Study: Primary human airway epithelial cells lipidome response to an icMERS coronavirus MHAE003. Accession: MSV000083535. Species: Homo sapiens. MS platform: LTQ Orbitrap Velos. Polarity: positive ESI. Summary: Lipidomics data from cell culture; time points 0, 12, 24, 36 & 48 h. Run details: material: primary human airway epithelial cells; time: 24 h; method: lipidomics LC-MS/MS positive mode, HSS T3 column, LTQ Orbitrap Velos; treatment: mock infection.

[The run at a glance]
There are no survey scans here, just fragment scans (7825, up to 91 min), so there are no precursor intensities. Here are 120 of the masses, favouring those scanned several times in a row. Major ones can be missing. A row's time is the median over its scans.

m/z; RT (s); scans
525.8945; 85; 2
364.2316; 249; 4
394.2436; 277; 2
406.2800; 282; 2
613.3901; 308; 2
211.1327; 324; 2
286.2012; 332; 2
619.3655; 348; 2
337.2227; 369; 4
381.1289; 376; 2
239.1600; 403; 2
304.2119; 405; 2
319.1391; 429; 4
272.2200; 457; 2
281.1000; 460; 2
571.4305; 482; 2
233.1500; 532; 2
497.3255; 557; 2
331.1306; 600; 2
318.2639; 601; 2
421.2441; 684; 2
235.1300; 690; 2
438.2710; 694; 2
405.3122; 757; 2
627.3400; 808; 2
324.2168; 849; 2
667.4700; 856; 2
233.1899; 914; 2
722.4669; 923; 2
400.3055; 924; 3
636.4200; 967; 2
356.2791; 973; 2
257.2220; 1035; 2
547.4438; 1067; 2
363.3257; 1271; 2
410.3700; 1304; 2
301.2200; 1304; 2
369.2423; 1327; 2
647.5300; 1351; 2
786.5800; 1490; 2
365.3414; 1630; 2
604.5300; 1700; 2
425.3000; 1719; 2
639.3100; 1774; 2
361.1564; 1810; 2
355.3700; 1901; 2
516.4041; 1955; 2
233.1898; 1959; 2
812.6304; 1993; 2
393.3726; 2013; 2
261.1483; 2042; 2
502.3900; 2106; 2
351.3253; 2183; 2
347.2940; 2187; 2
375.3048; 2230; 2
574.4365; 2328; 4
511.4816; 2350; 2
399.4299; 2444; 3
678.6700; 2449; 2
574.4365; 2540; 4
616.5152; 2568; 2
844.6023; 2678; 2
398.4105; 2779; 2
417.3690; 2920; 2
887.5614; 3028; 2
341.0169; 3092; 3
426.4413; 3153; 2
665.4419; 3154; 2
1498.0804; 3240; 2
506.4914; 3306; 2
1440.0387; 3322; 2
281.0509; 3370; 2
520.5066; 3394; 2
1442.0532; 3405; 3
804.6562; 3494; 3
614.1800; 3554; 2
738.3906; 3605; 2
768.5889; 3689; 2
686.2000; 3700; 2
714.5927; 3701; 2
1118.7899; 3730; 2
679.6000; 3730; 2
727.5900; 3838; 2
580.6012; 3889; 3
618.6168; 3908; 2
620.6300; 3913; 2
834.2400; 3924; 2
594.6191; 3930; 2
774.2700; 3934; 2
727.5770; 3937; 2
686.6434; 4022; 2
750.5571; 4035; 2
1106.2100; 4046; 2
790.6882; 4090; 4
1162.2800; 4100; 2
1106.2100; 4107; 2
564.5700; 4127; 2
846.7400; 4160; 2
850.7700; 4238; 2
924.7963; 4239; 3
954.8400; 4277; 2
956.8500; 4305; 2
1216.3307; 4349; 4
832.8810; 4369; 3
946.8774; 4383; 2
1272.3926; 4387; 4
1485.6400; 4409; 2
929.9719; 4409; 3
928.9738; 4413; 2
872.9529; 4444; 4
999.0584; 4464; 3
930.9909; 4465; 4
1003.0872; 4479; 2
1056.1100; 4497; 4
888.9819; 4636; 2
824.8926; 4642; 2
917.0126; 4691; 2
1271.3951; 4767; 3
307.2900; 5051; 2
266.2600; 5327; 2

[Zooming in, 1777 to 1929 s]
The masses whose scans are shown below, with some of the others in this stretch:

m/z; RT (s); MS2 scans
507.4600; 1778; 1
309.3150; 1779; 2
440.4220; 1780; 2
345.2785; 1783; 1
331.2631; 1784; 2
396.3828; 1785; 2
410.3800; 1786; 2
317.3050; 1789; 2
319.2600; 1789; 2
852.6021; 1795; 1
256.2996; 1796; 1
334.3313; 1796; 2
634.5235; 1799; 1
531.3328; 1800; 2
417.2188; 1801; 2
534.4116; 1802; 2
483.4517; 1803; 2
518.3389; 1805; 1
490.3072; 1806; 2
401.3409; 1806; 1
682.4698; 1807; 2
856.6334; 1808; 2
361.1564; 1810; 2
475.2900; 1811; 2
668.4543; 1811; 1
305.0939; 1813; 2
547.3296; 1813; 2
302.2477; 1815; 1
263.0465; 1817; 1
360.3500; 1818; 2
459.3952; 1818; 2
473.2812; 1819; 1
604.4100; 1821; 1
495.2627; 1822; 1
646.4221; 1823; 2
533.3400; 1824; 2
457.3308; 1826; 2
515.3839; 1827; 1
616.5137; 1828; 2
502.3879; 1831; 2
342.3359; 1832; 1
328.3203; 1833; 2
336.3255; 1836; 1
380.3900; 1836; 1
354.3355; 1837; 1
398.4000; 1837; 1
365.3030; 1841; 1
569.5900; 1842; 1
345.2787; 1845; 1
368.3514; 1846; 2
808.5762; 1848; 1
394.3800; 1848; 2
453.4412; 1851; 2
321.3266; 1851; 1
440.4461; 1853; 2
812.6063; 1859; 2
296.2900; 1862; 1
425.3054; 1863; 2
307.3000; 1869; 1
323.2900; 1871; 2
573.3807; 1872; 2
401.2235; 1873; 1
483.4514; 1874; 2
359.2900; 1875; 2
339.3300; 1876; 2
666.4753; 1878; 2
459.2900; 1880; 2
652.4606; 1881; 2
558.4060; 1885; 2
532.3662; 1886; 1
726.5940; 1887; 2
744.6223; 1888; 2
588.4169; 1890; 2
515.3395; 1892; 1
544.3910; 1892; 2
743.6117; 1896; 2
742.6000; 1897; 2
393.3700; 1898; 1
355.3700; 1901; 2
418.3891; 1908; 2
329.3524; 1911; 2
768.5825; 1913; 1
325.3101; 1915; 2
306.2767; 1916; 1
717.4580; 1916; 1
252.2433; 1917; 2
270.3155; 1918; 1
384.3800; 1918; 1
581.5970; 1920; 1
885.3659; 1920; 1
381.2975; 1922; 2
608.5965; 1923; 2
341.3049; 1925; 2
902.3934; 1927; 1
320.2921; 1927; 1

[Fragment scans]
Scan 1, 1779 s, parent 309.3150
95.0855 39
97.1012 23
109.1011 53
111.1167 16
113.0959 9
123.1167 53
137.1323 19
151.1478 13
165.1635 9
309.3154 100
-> The ion is C21H41O+.
Assigned peaks:
- 309.3154 C21H41O+ (precursor)
- 165.1635 C12H21+ (loss of C9H20O)
- 151.1478 C11H19+ (loss of C10H22O)
- 137.1323 C10H17+ (loss of C11H24O)
- 123.1167 C9H15+ (loss of C12H26O)
- 113.0959 C7H13O+ (loss of C14H28)
- 111.1167 C8H15+ (loss of C13H26O)
- 109.1011 C8H13+
- 97.1012 C7H13+
- 95.0855 C7H11+

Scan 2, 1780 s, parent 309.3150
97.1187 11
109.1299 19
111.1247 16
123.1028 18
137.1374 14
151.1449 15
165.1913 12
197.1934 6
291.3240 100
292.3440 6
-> Ion formula probably C21H41O+. This scan alone may not settle the call. Some main peaks are unassigned, so the spectrum may be mixed.

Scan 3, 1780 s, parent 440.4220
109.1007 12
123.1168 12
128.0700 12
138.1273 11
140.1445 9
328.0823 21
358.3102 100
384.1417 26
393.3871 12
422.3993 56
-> Fragments with one fitting formula: 138.1273 C9H16N+, 123.1168 C9H15+, 109.1007 C8H13+.

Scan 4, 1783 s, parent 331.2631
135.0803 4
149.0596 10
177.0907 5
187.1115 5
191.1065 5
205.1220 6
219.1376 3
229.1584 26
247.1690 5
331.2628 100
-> The ion is C22H35O2+.
Assigned peaks:
- 331.2628 C22H35O2+ (precursor)
- 247.1690 C16H23O2+ (loss of C6H12)
- 229.1584 C16H21O+ (loss of C6H14O)
- 219.1376 C14H19O2+ (loss of C8H16)
- 205.1220 C13H17O2+ (loss of C9H18)
- 191.1065 C12H15O2+ (loss of C10H20)
- 187.1115 C13H15O+ (loss of C9H20O)
- 177.0907 C11H13O2+ (loss of C11H22)
- 149.0596 C9H9O2+ (loss of C13H26)
- 135.0803 C9H11O+ (loss of C13H24O)

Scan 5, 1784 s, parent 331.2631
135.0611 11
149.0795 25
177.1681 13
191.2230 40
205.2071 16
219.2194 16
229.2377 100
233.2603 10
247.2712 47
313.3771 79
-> The ion is C22H35O2+. This scan alone may not settle the call. Some main peaks are unassigned, so the spectrum may be mixed.

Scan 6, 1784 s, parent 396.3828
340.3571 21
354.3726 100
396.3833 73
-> The ion is C25H50NO2+.
Assigned peaks:
- 396.3833 C25H50NO2+ (precursor)
- 354.3726 C23H48NO+ (loss of C2H2O)
- 340.3571 C22H46NO+ (loss of C3H4O)

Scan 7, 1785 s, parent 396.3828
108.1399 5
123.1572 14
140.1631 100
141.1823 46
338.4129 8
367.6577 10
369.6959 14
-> Ion formula probably C25H50NO2+. Some main peaks are unassigned, so the spectrum may be mixed.

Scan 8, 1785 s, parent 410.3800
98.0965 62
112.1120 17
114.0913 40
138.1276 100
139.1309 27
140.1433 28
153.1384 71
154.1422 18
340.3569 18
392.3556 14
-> Fragments with one fitting formula: 153.1384 C9H17N2+, 140.1433 C9H18N+, 138.1276 C9H16N+, 112.1120 C7H14N+, 98.0965 C6H12N+.

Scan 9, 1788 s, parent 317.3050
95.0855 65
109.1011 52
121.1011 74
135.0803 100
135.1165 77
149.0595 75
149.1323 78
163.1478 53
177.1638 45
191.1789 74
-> Ion formula probably C19H41O3+. This scan alone may not settle the call.

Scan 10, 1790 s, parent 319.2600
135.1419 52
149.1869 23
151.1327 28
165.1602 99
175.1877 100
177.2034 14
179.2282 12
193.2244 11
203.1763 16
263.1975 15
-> Ion formula probably C19H36NaO2+. Some main peaks are unassigned, so the spectrum may be mixed.

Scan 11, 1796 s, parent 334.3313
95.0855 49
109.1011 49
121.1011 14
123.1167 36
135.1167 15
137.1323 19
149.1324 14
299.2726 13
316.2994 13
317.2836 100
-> Fragments with one fitting formula: 123.1167 C9H15+, 121.1011 C9H13+, 109.1011 C8H13+, 95.0855 C7H11+.

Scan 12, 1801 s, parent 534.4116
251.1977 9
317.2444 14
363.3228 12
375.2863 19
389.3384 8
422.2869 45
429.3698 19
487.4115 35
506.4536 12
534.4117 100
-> Ion C30H57NNaO5+, likely [M+Na]+ of C30H57NO5; structure open.
Assigned peaks:
- 534.4117 C30H57NNaO5+ (precursor)
- 422.2869 C22H41NNaO5+ (loss of C8H16)
- 375.2863 C22H40NaO3+ (loss of C8H17NO2)
- 363.3228 C22H44NaO2+ (loss of C8H13NO3)
- 317.2444 C19H34NaO2+
- 251.1977 C14H28NaO2+

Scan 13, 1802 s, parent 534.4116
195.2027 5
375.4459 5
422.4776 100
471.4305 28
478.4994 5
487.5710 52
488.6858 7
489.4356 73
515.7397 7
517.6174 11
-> Ion formula probably C30H57NNaO5+. This scan alone may not settle the call. Some main peaks are unassigned, so the spectrum may be mixed.

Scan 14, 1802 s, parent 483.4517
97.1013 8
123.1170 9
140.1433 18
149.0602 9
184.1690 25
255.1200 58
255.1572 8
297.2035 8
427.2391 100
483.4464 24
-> Fragments with one fitting formula: 140.1433 C9H18N+, 123.1170 C9H15+, 97.1013 C7H13+.

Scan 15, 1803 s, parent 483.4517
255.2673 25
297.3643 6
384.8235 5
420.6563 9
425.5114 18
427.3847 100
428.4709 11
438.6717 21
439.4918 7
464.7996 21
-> Ion formula probably C29H59N2O3+. Some main peaks are unassigned, so the spectrum may be mixed.

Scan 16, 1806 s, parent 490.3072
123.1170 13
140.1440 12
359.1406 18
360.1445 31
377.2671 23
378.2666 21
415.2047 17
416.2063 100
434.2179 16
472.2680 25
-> Fragments with one fitting formula: 140.1440 C9H18N+, 123.1170 C9H15+.

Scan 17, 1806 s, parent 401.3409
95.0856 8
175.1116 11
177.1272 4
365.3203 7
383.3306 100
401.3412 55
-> The ion is C27H45O2+. Class: Steroids and steroid derivatives.
Assigned peaks:
- 401.3412 C27H45O2+ (precursor)
- 383.3306 C27H43O+ (loss of H2O)
- 365.3203 C27H41+ (loss of 2 H2O)
- 177.1272 C12H17O+
- 175.1116 C12H15O+
- 95.0856 C7H11+

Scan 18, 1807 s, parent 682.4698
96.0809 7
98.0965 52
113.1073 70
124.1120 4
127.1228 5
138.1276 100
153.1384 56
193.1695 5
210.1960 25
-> Fragments with one fitting formula: 153.1384 C9H17N2+, 138.1276 C9H16N+, 113.1073 C6H13N2+, 98.0965 C6H12N+, 96.0809 C6H10N+.

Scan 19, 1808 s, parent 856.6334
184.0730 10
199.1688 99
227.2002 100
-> [M+NH4]+ of C44H86O14; probably CCCCCCCCCCCC(=O)OCCOCCOCCOCCOCCOCCOCCOCCOCCOCCOCCOC(=O)CCCCCCCCC or a near isomer. This scan alone may not settle the call.
Assigned peaks:
- 227.2002 C14H27O2+
- 199.1688 C12H23O2+

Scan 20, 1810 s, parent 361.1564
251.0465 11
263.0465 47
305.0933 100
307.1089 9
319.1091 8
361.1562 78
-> Tentative formulas, best first: C20H26O4P+, score 0.36. Mass differences fit C4H8 to 305.0933.

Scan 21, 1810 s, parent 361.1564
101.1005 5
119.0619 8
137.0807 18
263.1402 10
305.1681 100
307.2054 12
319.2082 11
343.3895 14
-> Tentative formulas, best first: C20H26O4P+, score 0.16.

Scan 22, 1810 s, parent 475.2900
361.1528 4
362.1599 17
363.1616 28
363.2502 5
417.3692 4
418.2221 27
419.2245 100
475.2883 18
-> Tentative formulas, best first: C24H43O9+, score 0.16.

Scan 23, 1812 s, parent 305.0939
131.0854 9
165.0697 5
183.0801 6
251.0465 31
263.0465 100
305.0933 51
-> Tentative formulas, best first: C16H18O4P+, score 0.43; C15H14FN2O4+, score 0.14. Mass differences fit C3H6 to 263.0465. Fragments with one fitting formula: 131.0854 C10H11+.

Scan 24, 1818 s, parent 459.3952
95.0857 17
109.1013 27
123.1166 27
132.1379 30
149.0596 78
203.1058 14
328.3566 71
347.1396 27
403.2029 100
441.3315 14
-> Fragments with one fitting formula: 132.1379 C7H18NO+, 123.1166 C9H15+, 109.1013 C8H13+, 95.0857 C7H11+.

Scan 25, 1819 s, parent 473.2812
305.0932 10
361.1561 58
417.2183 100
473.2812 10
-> Ion C28H42O4P+, likely [M+H]+ of C28H41O4P; structure open. Class: Organic phosphoric acids and derivatives.
Assigned peaks:
- 473.2812 C28H42O4P+ (precursor)
- 417.2183 C24H34O4P+ (loss of C4H8)
- 361.1561 C20H26O4P+ (loss of C8H16)
- 305.0932 C16H18O4P+ (loss of C12H24)
Structure candidates for C28H41O4P [M+H]+, most likely first:
- CC(C)(C)c1cc2c(c(C(C)(C)C)c1)OP(=O)(O)Oc1c-2cc(C(C)(C)C)cc1C(C)(C)C 0.49
- CCCc1cc2c(c(C(C)(C)C)c1)OP(=O)(O)Oc1c(cc(CCC)cc1C(C)(C)C)CC2 0.03
- not listed 0.48

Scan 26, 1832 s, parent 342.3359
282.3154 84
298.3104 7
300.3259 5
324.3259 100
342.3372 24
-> Ion C21H44NO2+, likely [M+H]+ of C21H43NO2; structure open.
Assigned peaks:
- 342.3372 C21H44NO2+ (precursor)
- 324.3259 C21H42NO+ (loss of H2O)
- 300.3259 C19H42NO+ (loss of C2H2O)
- 298.3104 C19H40NO+ (loss of C2H4O)
- 282.3154 C19H40N+ (loss of C2H4O2)

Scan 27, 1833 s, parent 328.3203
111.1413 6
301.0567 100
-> The ion is C20H42NO2+. Some main peaks are unassigned, so the spectrum may be mixed.

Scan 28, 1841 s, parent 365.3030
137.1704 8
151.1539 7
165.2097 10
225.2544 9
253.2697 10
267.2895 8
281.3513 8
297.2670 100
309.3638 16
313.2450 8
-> Ion formula probably C23H41O3+. This scan alone may not settle the call.

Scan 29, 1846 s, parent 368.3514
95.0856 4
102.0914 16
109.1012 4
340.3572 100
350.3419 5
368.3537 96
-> Ion formula probably C23H46NO2+.
Assigned peaks:
- 368.3537 C23H46NO2+ (precursor)
- 350.3419 C23H44NO+ (loss of H2O)
- 340.3572 C22H46NO+ (loss of CO)
- 109.1012 C8H13+
- 102.0914 C5H12NO+
- 95.0856 C7H11+

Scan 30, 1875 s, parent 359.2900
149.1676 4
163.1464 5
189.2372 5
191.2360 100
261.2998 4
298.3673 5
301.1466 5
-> Ion formula probably C22H40NaO2+. This ion alone may not settle the call. Some main peaks are unassigned, so the spectrum may be mixed.

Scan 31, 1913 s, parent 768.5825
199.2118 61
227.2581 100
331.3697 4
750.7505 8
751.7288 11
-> Ion formula probably C40H82NO12+. This scan alone may not settle the call. Some main peaks are unassigned, so the spectrum may be mixed.

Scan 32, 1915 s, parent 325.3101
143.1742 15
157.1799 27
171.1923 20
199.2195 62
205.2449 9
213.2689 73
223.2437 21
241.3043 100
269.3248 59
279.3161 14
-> The ion is C21H41O2+. This scan alone may not settle the call. Some main peaks are unassigned, so the spectrum may be mixed.

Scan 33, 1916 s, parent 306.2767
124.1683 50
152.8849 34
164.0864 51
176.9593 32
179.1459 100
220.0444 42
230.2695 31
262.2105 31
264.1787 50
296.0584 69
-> Ion formula probably C18H37NNaO+. This ion alone may not settle the call. Some main peaks are unassigned, so the spectrum may be mixed.

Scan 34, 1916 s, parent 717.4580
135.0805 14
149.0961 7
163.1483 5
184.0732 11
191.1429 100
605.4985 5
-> Likely Antioxidant TH-1790, Cc1cc(C(C)(C)C)c(O)c(C)c1Cn1c(=O)n(Cc2c(C)cc(C(C)(C)C)c(O)c2C)c(=O)n(Cc2c(C)cc(C(C)(C)C)c(O)c2C)c1=O (C42H57N3O6, [M+NH4]+).
Assigned peaks:
- 191.1429 C13H19O+ from *Cc1c(C)cc(C(C)(C)C)c(O)c1C
- 163.1483 C12H19+
- 149.0961 C10H13O+
- 135.0805 C9H11O+
Structure candidates for C42H57N3O6 [M+NH4]+, most likely first:
- Antioxidant TH-1790, Cc1cc(C(C)(C)C)c(O)c(C)c1Cn1c(=O)n(Cc2c(C)cc(C(C)(C)C)c(O)c2C)c(=O)n(Cc2c(C)cc(C(C)(C)C)c(O)c2C)c1=O 0.81
- not listed 0.19

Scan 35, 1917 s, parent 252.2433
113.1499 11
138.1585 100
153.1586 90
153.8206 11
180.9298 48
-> The ion is C15H30N3+. This scan alone may not settle the call. Some main peaks are unassigned, so the spectrum may be mixed.

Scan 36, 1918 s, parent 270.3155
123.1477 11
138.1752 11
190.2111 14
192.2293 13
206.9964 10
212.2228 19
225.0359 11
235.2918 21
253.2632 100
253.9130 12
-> Ion formula probably C18H40N+. This scan alone may not settle the call. Some main peaks are unassigned, so the spectrum may be mixed.

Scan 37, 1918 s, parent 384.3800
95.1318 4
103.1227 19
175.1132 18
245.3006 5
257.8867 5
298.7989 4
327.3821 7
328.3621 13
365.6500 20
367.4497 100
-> Ion formula probably C24H50NO2+. This scan alone may not settle the call. Some main peaks are unassigned, so the spectrum may be mixed.

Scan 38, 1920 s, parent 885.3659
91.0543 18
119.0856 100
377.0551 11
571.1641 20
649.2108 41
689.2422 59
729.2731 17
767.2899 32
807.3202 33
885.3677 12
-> Tentatively CC(C)(c1ccccc1)c1ccc(OP2(=O)OCC3(CO2)COP(=O)(Oc2ccc(C(C)(C)c4ccccc4)cc2C(C)(C)c2ccccc2)OC3)c(C(C)(C)c2ccccc2)c1 (C53H58O8P2, [M+H]+).
Assigned peaks:
- 885.3677 C53H59O8P2+ (precursor)
- 807.3202 C47H53O8P2+ (loss of C6H6)
- 729.2731 C41H47O8P2+ (loss of C12H12)
- 119.0856 C9H11+
- 91.0543 C7H7+
Structure candidates for C53H58O8P2 [M+H]+, most likely first:
- CC(C)(c1ccccc1)c1ccc(OP2(=O)OCC3(CO2)COP(=O)(Oc2ccc(C(C)(C)c4ccccc4)cc2C(C)(C)c2ccccc2)OC3)c(C(C)(C)c2ccccc2)c1 0.70
- not listed 0.30

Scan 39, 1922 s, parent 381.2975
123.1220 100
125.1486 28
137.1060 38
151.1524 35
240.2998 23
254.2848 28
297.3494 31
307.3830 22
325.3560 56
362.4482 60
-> Ion formula probably C21H42NaO4+. This scan alone may not settle the call.

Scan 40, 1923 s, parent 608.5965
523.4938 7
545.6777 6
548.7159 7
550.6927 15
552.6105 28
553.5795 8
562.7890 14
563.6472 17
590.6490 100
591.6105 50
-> Ion formula probably C39H78NO3+. This scan alone may not settle the call. Some main peaks are unassigned, so the spectrum may be mixed.

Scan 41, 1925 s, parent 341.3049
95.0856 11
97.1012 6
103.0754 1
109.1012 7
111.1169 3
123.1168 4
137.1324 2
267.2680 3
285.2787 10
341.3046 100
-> Likely the lipid MG 18:0 (C21H42O4, [M+H-H2O]+).
Assigned peaks:
- 341.3046 C21H41O3+ (precursor)
- 285.2787 C18H37O2+ (loss of C3H4O)
- 267.2680 C18H35O+ (loss of C3H6O2)
- 137.1324 C10H17+
- 123.1168 C9H15+
- 111.1169 C8H15+
- 109.1012 C8H13+
- 103.0754 C5H11O2+
- 97.1012 C7H13+
- 95.0856 C7H11+

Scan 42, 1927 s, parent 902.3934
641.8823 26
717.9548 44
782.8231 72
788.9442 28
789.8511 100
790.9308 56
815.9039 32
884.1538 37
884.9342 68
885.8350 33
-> Ion formula probably C53H62NO8P2+. This ion alone may not settle the call. Some main peaks are unassigned, so the spectrum may be mixed.

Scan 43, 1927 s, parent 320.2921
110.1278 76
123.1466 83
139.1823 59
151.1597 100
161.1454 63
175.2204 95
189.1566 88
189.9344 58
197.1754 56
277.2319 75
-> Ion formula probably C21H38NO+. This scan alone may not settle the call. Some main peaks are unassigned, so the spectrum may be mixed.

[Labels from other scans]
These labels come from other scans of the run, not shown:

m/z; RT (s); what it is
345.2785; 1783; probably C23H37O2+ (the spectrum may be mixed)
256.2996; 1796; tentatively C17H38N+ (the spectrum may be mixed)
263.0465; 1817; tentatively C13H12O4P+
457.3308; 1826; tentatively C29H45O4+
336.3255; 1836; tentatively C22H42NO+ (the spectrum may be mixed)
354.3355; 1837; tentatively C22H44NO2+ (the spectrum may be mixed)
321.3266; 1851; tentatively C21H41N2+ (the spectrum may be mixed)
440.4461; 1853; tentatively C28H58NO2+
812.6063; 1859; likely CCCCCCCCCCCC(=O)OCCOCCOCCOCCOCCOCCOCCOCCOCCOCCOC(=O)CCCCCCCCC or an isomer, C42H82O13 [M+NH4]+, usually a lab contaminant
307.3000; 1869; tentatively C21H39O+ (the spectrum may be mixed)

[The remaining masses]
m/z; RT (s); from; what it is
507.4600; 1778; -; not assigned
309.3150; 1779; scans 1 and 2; C21H41O+
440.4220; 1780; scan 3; not assigned
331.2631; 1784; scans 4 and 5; C22H35O2+
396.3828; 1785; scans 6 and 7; C25H50NO2+
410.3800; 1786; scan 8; not assigned
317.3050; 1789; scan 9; tentatively C19H41O3+
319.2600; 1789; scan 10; tentatively C19H36NaO2+ (the spectrum may be mixed)
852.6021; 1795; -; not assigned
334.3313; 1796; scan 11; not assigned
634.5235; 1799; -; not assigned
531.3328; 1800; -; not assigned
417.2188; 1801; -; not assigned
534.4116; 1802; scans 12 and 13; probably C30H57NO5 [M+Na]+
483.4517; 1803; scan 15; tentatively C29H59N2O3+ (the spectrum may be mixed)
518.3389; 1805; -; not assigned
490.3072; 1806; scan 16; not assigned
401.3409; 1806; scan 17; C27H45O2+
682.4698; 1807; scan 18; not assigned
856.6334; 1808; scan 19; likely CCCCCCCCCCCC(=O)OCCOCCOCCOCCOCCOCCOCCOCCOCCOCCOCCOC(=O)CCCCCCCCC or an isomer, C44H86O14 [M+NH4]+, usually a lab contaminant
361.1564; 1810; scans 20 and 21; not assigned
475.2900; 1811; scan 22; not assigned
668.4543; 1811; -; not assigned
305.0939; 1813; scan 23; not assigned
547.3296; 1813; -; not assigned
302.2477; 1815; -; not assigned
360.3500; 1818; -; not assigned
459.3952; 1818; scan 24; not assigned
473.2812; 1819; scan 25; probably C28H41O4P [M+H]+
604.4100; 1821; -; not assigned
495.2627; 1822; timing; probably [M+Na]+ of the molecule that gives 473.2812 (C28H41O4P)
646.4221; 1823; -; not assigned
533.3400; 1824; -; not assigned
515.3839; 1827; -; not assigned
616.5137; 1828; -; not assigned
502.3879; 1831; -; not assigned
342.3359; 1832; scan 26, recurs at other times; probably C21H43NO2 [M+H]+ (perhaps background, or a peak's tail)
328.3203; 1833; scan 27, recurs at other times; probably C20H42NO2+ (the spectrum may be mixed) (perhaps background, or a peak's tail)
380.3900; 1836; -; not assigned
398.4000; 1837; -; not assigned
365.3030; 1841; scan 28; tentatively C23H41O3+
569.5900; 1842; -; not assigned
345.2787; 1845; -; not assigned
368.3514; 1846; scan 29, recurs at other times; tentatively C23H46NO2+ (perhaps background, or a peak's tail)
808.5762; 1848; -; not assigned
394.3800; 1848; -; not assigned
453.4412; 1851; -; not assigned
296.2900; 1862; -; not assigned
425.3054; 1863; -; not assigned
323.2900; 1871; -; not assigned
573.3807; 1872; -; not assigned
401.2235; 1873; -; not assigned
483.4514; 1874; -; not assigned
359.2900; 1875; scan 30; tentatively C22H40NaO2+ (the spectrum may be mixed)
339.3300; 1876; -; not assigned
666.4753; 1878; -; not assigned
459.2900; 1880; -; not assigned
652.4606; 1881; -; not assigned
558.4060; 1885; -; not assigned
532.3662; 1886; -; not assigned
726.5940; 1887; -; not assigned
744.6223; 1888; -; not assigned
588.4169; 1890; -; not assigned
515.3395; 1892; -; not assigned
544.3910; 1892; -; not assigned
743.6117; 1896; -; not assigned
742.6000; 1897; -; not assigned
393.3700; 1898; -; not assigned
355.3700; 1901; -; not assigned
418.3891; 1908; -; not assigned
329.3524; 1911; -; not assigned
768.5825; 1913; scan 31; tentatively C40H82NO12+ (the spectrum may be mixed)
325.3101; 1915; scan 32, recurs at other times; probably C21H41O2+ (the spectrum may be mixed) (perhaps background, or a peak's tail)
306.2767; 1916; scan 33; tentatively C18H37NNaO+ (the spectrum may be mixed)
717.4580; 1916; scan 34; likely Antioxidant TH-1790, C42H57N3O6 [M+NH4]+, usually a lab contaminant
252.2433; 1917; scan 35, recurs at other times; probably C15H30N3+ (the spectrum may be mixed) (perhaps background, or a peak's tail)
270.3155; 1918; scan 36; tentatively C18H40N+ (the spectrum may be mixed)
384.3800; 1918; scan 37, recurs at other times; tentatively C24H50NO2+ (the spectrum may be mixed) (perhaps background, or a peak's tail)
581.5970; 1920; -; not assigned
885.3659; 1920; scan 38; tentatively CC(C)(c1ccccc1)c1ccc(OP2(=O)OCC3(CO2)COP(=O)(Oc2ccc(C(C)(C)c4ccccc4)cc2C(C)(C)c2ccccc2)OC3)c(C(C)(C)c2ccccc2)c1, C53H58O8P2 [M+H]+, usually a lab contaminant
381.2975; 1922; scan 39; tentatively C21H42NaO4+
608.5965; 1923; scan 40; tentatively C39H78NO3+ (the spectrum may be mixed)
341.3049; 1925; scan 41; likely MG 18:0, C21H42O4 [M+H-H2O]+
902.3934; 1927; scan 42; tentatively C53H62NO8P2+ (the spectrum may be mixed)
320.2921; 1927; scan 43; tentatively C21H38NO+ (the spectrum may be mixed)

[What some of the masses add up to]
- At 1819 s, 2 masses probably come from one molecule, C28H41O4P: 473.2812 [M+H]+ and 495.2627 [M+Na]+.